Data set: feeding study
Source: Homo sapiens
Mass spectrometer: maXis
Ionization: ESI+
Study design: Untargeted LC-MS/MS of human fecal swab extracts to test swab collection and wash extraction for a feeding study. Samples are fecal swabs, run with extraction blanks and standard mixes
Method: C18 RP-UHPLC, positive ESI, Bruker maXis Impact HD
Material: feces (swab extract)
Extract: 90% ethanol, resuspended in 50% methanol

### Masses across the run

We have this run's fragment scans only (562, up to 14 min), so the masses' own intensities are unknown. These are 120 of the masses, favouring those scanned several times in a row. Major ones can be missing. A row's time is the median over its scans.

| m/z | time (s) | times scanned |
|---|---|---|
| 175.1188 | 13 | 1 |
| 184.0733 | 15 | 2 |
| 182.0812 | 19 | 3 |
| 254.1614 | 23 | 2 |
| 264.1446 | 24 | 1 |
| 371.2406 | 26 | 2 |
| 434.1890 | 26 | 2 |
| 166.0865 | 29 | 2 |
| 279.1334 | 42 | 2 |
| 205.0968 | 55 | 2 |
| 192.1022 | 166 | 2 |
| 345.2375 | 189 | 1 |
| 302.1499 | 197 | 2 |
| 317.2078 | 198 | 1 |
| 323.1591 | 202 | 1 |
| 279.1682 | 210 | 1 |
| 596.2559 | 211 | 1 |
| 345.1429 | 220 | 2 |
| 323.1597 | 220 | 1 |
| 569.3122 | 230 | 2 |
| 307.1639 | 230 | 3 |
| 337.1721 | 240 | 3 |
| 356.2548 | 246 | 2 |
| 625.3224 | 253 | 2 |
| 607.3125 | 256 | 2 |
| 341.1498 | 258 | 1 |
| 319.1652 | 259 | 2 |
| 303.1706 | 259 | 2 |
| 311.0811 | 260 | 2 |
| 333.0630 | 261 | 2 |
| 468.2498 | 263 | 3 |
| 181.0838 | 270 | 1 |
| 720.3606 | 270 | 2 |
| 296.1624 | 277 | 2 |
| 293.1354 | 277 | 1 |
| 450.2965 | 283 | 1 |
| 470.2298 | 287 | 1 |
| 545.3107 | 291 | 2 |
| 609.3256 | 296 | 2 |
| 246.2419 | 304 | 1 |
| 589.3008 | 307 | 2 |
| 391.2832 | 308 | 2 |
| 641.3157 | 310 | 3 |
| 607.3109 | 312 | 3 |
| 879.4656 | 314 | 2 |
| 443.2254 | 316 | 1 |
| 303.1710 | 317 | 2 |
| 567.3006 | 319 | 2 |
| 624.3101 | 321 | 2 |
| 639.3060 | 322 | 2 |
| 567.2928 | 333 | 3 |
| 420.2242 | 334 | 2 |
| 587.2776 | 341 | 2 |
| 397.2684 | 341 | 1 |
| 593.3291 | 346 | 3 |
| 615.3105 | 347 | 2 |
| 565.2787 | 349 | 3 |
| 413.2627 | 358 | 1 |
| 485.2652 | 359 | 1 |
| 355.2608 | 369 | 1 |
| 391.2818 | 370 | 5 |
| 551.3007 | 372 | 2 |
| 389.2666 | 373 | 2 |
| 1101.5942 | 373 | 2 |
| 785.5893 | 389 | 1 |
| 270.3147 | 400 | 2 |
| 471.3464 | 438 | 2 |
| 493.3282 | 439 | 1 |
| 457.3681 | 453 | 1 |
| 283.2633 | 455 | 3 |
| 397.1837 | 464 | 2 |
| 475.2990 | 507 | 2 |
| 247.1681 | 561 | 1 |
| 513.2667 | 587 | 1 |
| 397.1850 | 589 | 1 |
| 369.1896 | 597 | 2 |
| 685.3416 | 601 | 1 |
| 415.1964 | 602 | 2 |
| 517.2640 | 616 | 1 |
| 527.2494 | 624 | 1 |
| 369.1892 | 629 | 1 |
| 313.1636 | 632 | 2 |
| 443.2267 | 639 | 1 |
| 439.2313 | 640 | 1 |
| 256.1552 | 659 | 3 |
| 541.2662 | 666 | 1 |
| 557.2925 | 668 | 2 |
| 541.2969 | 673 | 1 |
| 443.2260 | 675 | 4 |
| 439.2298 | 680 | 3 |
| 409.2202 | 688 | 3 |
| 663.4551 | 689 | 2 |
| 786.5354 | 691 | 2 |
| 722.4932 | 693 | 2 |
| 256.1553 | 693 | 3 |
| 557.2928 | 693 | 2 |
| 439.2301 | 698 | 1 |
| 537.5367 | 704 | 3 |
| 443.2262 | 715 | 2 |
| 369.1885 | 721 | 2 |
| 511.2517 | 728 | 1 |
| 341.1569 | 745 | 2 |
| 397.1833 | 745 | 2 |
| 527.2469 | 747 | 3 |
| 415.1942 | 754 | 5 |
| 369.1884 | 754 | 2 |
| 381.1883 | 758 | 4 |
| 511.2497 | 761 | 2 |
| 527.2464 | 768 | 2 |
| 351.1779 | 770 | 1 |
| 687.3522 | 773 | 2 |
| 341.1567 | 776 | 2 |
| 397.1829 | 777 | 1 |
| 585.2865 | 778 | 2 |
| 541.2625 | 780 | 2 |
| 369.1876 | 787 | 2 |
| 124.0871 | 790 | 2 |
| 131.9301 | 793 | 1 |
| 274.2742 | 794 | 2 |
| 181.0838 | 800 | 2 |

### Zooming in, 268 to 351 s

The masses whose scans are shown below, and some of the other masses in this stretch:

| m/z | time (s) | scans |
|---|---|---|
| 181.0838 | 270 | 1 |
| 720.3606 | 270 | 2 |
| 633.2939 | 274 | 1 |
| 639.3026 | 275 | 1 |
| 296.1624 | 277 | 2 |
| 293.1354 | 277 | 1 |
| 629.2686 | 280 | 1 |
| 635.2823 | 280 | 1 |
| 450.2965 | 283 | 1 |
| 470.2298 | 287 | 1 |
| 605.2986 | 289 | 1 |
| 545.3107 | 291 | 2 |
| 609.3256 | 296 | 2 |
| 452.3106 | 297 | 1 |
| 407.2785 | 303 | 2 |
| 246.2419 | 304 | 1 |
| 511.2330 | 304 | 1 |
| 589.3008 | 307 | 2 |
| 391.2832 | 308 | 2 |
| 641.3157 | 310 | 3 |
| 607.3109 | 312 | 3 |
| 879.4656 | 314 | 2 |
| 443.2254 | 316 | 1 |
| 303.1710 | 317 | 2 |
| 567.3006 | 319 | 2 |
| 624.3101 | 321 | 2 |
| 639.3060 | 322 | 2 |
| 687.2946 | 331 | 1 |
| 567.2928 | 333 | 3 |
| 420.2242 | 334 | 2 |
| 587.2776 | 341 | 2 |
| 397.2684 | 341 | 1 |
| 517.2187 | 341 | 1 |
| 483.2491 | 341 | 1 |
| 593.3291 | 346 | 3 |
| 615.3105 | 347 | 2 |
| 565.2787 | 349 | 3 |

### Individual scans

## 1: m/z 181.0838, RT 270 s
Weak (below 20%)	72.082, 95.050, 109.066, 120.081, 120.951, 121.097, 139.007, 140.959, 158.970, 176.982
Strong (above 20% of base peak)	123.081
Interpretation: Fragments with one fitting formula: 72.082 C4H10N+.

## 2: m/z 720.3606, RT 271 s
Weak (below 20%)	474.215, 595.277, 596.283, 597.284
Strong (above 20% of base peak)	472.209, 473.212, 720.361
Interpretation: Formula candidates: C37H54NO13+ 0.12.

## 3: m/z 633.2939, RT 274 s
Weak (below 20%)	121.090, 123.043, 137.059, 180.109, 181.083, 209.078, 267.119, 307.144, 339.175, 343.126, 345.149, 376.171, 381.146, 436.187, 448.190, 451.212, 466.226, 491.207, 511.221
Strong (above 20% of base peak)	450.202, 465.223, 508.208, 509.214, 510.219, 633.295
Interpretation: Ion formula probably C34H41N4O8+.
Assigned peaks: 633.295 = precursor | 509.214 = C29H33O8+ | 491.207 = C29H31O7+ | 345.149 = C23H21O3+

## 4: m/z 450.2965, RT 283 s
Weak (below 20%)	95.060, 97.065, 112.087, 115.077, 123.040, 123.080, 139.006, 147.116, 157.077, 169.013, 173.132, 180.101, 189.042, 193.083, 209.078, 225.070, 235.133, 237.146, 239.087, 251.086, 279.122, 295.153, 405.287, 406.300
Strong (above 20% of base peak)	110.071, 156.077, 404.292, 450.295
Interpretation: Ion formula probably C24H40N3O5+. This scan alone may not settle the call.
Assigned peaks: 450.295 = precursor | 404.292 = C23H38N3O3+ | 279.122 = C15H19O5+ | 239.087 = C19H11+ | 180.101 = C10H14NO2+ | 173.132 = C13H17+ | 169.013 = C7H5O5+ | 157.077 = C10H9N2+ | 156.077 = C6H10N3O2+ | 147.116 = C11H15+ | 115.077 = C6H11O2+ | 112.087 = C5H10N3+ | 110.071 = C5H8N3+ | 97.065 = C6H9O+ | 95.060 = C5H7N2+

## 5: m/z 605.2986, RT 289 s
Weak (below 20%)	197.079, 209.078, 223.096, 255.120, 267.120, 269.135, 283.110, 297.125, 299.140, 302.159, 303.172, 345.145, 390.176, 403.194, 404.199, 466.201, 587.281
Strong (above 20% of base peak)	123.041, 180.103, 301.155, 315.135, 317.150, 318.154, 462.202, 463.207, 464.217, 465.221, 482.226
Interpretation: Likely formula C33H40N4O7 ([M+H]+, ion C33H41N4O7+). This scan alone may not settle the call.
Assigned peaks: 587.281 = C33H39N4O6+ | 482.226 = C26H32N3O6+ | 463.207 = C28H31O6+ | 404.199 = C24H26N3O3+ | 180.103 = C10H14NO2+

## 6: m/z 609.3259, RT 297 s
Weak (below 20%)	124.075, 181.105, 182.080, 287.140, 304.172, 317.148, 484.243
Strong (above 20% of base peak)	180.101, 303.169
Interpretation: Likely formula C33H44N4O7 ([M+H]+, ion C33H45N4O7+). Class: Tetrapyrroles and derivatives.
Assigned peaks: 180.101 = C10H14NO2+ | 124.075 = C7H10NO+

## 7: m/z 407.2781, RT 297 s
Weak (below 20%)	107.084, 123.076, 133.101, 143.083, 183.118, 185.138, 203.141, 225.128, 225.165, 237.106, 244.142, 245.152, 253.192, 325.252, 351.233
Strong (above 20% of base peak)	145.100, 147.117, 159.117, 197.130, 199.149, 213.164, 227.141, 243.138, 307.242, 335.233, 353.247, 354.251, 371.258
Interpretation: Level 3: C24H38O5 | [M+H]+ | 3-alpha-7-beta-12-keto or isomer | CC(CCC(=O)O)C1CCC2C3C(O)CC4CC(O)CCC4(C)C3CC(=O)C12C. Compound class: Steroids and steroid derivatives.
Assigned peaks: 371.258 = C24H35O3+ | 353.247 = C24H33O2+ | 335.233 = C24H31O+ | 325.252 = C23H33O+ | 307.242 = C23H31+ | 245.152 = C16H21O2+ | 213.164 = C16H21+ | 199.149 = C15H19+ | 183.118 = C14H15+ | 159.117 = C12H15+ | 147.117 = C11H15+ | 145.100 = C11H13+ | 133.101 = C10H13+ | 107.084 = C8H11+

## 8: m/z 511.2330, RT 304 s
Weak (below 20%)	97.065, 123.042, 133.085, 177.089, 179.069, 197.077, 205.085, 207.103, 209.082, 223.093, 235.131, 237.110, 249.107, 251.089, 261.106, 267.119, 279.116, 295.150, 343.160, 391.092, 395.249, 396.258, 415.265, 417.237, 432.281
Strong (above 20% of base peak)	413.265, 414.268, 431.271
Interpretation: Likely formula C24H40O8S ([M+Na]+, ion C24H40NaO8S+). Class: Steroids and steroid derivatives.
Candidates for C24H40O8S [M+Na]+, with the chance of each: Cholic acid 3-sulfate, CC(CCC(=O)O)C1CCC2C3C(O)CC4CC(OS(=O)(=O)O)CCC4(C)C3CC(O)C12C, p=0.14 | not listed, p=0.86
Assigned peaks: 413.265 = C24H38NaO4+ | 223.093 = C10H16NaO4+ | 97.065 = C6H9O+

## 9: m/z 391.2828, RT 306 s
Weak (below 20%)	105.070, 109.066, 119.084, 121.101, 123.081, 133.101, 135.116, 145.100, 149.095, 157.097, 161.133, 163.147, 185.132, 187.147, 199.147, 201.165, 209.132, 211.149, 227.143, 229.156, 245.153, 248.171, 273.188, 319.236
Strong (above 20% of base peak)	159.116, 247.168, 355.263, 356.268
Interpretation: Likely formula C24H40O5 ([M+H-H2O]+, ion C24H39O4+). Class: Steroids and steroid derivatives.
Candidates, with the chance of each: 3alpha,12alpha-Dihydroxy-5beta-chol-8-en-24-oic Acid, CC(CCC(=O)O)C1CCC2C3=C(CC(O)C21C)C1(C)CCC(O)CC1CC3 as [M+H]+, p=0.16 | cholic acid, CC(CCC(=O)O)C1CCC2C3C(O)CC4CC(O)CCC4(C)C3CC(O)C12C as [M+H-H2O]+, p=0.10 | avicholic acid, CC(CCC(=O)O)C1C(O)CC2C3C(O)CC4CC(O)CCC4(C)C3CCC21C as [M+H-H2O]+, p=0.03 | not listed, p=0.71
Assigned peaks: 355.263 = C24H35O2+ | 247.168 = C16H23O2+ | 245.153 = C16H21O2+ | 229.156 = C16H21O+ | 211.149 = C16H19+ | 209.132 = C16H17+ | 201.165 = C15H21+ | 199.147 = C15H19+ | 187.147 = C14H19+ | 185.132 = C14H17+ | 163.147 = C12H19+ | 161.133 = C12H17+ | 159.116 = C12H15+ | 149.095 = C10H13O+ | 145.100 = C11H13+ | 135.116 = C10H15+ | 133.101 = C10H13+ | 121.101 = C9H13+ | 119.084 = C9H11+ | 109.066 = C7H9O+ | 105.070 = C8H9+

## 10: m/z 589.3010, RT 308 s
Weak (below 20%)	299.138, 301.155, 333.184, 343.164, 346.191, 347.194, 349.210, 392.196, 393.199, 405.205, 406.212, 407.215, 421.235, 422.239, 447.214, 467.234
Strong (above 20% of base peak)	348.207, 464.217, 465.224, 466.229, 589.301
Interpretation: Likely formula C33H40N4O6 ([M+H]+, ion C33H41N4O6+). Class: Tetrapyrroles and derivatives.
Candidates for C33H40N4O6 [M+H]+, with the chance of each: CC=C1C(=CC2=NC(=Cc3[nH]c(CC4NC(=O)C(CC)=C4C)c(C)c3CCC(=O)O)C(CCC(=O)O)=C2C)NC(=O)C1C (in silico), p=0.13 | not listed, p=0.87
Assigned peaks: 589.301 = precursor | 465.224 = C28H33O6+ | 447.214 = C28H31O5+ | 348.207 = C22H26N3O+ | 346.191 = C22H24N3O+ | 299.138 = C17H19N2O3+

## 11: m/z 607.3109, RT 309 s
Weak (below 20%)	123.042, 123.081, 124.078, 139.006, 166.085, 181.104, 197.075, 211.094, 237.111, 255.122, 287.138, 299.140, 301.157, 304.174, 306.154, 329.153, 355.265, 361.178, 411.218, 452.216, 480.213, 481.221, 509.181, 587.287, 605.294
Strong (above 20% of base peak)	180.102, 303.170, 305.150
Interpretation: Ion formula probably C33H43N4O7+. Class: Tetrapyrroles and derivatives.
Assigned peaks: 481.221 = C28H33O7+ | 355.265 = C24H35O2+ | 303.170 = C17H23N2O3+ | 287.138 = C16H19N2O3+ | 180.102 = C10H14NO2+ | 166.085 = C9H12NO2+

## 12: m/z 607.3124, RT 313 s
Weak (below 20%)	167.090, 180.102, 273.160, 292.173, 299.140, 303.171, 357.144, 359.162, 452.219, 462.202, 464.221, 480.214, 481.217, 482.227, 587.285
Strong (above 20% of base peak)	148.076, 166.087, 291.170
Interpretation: Ion formula probably C33H43N4O7+. Class: Tetrapyrroles and derivatives.
Assigned peaks: 291.170 = C16H23N2O3+ | 273.160 = C16H21N2O2+ | 180.102 = C10H14NO2+ | 166.087 = C9H12NO2+ | 148.076 = C9H10NO+

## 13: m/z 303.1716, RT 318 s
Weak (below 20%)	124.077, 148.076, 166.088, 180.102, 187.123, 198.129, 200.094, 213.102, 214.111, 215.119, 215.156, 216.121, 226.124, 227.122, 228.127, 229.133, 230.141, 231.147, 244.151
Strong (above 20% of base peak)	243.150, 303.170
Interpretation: [M+H]+ of C17H22N2O3; a weak lead is CCC1=C(C)C(=O)NC1=Cc1[nH]c(C)c(CCC(=O)O)c1C or something close to it.
Candidates for C17H22N2O3 [M+H]+, with the chance of each: CCC1=C(C)C(=O)NC1=Cc1[nH]c(C)c(CCC(=O)O)c1C, p=0.20 | CCC1=C(CC)C(=Cc2[nH]cc(CCC(=O)O)c2C)NC1=O, p=0.04 | CCC1=C(C)C(=O)NC1=Cc1cc(C)c(CCCC(=O)O)[nH]1, p=0.03 | not listed, p=0.73
Assigned peaks: 303.170 = precursor | 243.150 = C15H19N2O+ | 229.133 = C14H17N2O+ | 226.124 = C15H16NO+ | 215.156 = C14H19N2+ | 215.119 = C13H15N2O+ | 213.102 = C13H13N2O+ | 180.102 = C10H14NO2+ | 166.088 = C9H12NO2+ | 148.076 = C9H10NO+ | 124.077 = C7H10NO+

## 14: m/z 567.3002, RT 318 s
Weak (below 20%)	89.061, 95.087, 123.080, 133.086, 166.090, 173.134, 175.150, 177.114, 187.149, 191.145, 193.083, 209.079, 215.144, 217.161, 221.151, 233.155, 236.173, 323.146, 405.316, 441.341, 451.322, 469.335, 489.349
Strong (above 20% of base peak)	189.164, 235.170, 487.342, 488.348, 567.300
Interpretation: Ion formula probably C28H48NaO8S+. This scan alone may not settle the call.
Assigned peaks: 567.300 = precursor | 487.342 = C28H48NaO5+ | 235.170 = C15H23O2+ | 189.164 = C14H21+ | 187.149 = C14H19+ | 95.087 = C7H11+

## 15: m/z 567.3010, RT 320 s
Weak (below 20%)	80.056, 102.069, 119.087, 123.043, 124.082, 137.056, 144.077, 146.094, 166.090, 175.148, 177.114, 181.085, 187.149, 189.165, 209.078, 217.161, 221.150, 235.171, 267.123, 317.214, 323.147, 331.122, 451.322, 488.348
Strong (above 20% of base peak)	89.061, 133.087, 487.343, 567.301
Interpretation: Ion formula probably C28H48NaO8S+. This scan alone may not settle the call.
Assigned peaks: 567.301 = precursor | 487.343 = C28H48NaO5+ | 221.150 = C12H22NaO2+ | 187.149 = C14H19+ | 175.148 = C13H19+ | 119.087 = C9H11+

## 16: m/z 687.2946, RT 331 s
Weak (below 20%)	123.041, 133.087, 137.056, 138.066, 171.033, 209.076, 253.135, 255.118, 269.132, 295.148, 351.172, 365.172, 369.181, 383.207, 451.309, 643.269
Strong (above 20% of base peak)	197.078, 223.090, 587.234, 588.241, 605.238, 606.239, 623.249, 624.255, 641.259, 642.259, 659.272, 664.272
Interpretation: Unassigned.

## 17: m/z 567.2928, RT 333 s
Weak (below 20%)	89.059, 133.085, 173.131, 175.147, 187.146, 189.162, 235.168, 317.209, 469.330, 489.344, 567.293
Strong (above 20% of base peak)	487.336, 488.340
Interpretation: Neutral losses: SO3 to 487.336. Fragments with one fitting formula: 89.059 C4H9O2+.

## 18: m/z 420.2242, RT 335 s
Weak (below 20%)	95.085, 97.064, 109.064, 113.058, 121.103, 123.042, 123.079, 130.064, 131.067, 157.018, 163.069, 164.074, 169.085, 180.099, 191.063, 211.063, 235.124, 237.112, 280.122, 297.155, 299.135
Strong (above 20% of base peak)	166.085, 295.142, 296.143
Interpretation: Ion formula probably C25H30N3O3+.
Assigned peaks: 169.085 = C9H13O3+ | 166.085 = C9H12NO2+ | 130.064 = C9H8N+ | 97.064 = C6H9O+

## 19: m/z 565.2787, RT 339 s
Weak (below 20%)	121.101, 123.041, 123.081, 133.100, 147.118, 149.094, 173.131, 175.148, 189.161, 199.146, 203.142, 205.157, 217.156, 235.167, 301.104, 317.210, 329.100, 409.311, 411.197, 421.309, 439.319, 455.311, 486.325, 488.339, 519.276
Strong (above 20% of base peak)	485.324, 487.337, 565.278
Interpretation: Neutral losses: CH2O2 to 519.276, SO3 to 485.324.

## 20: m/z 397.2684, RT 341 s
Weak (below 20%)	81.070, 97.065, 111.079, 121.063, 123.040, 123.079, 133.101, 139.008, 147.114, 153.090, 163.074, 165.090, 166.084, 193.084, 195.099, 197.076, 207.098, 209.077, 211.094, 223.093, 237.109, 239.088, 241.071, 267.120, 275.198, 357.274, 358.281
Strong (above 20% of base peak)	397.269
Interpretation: Ion formula probably C24H38NaO3+. This ion alone may not settle the call.
Assigned peaks: 397.269 = precursor | 207.098 = C10H16NaO3+ | 165.090 = C10H13O2+ | 97.065 = C6H9O+ | 81.070 = C6H9+

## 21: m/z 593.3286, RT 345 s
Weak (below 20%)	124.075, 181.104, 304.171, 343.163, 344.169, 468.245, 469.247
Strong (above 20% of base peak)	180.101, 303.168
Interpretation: Likely formula C33H44N4O6 ([M+H]+, ion C33H45N4O6+).
Candidates for C33H44N4O6 [M+H]+, with the chance of each: Urobilinogen, CCC1=C(C)C(Cc2[nH]c(Cc3[nH]c(CC4NC(=O)C(C)=C4CC)c(C)c3CCC(=O)O)c(CCC(=O)O)c2C)NC1=O, p=0.47 | CCC1=C(C)C(Cc2[nH]c(Cc3[nH]c(CC4NC(=O)C(CC)=C4C)c(C)c3CCC(=O)O)c(CCC(=O)O)c2C)NC1=O, p=0.14 | not listed, p=0.39
Assigned peaks: 468.245 = C26H34N3O5+ | 180.101 = C10H14NO2+ | 124.075 = C7H10NO+

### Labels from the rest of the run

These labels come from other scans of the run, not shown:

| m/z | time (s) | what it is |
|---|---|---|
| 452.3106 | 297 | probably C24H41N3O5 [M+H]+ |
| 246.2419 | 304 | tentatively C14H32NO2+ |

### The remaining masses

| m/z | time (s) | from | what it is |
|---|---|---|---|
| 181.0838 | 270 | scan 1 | unassigned |
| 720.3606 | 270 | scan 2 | unassigned |
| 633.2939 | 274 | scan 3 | tentatively C34H41N4O8+ |
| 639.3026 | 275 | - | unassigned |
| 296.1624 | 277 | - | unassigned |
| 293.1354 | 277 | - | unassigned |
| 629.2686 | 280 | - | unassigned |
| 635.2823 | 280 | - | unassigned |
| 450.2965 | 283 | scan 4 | tentatively C24H40N3O5+ |
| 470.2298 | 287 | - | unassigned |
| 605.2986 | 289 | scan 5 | probably C33H40N4O7 [M+H]+ |
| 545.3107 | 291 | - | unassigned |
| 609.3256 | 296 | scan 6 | probably C33H44N4O7 [M+H]+ |
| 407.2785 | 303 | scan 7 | tentatively 3-alpha-7-beta-12-keto or an isomer, C24H38O5 [M+H]+ |
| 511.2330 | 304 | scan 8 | probably C24H40O8S [M+Na]+ |
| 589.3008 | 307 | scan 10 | probably C33H40N4O6 [M+H]+ |
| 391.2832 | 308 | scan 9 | probably C24H40O5 [M+H-H2O]+ |
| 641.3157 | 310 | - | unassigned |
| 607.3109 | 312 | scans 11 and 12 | tentatively C33H43N4O7+ |
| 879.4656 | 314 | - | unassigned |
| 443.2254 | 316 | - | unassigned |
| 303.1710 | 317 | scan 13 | tentatively CCC1=C(C)C(=O)NC1=Cc1[nH]c(C)c(CCC(=O)O)c1C or an isomer, C17H22N2O3 [M+H]+ |
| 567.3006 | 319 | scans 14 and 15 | tentatively C28H48NaO8S+ |
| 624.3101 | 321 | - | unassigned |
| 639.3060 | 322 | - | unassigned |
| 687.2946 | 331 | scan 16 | unassigned |
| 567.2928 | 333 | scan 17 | unassigned |
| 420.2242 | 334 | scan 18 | tentatively C25H30N3O3+ |
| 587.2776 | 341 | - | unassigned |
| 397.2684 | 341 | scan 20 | tentatively C24H38NaO3+ |
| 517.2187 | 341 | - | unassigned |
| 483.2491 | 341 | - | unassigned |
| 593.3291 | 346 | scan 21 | probably C33H44N4O6 [M+H]+ |
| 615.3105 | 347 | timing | probably [M+Na]+ of the molecule that gives 593.3291 (C33H44N4O6) |
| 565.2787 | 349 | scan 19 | unassigned |

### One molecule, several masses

- At 346 s, 2 masses probably come from one molecule, C33H44N4O6: 593.3291 [M+H]+ and 615.3105 [M+Na]+.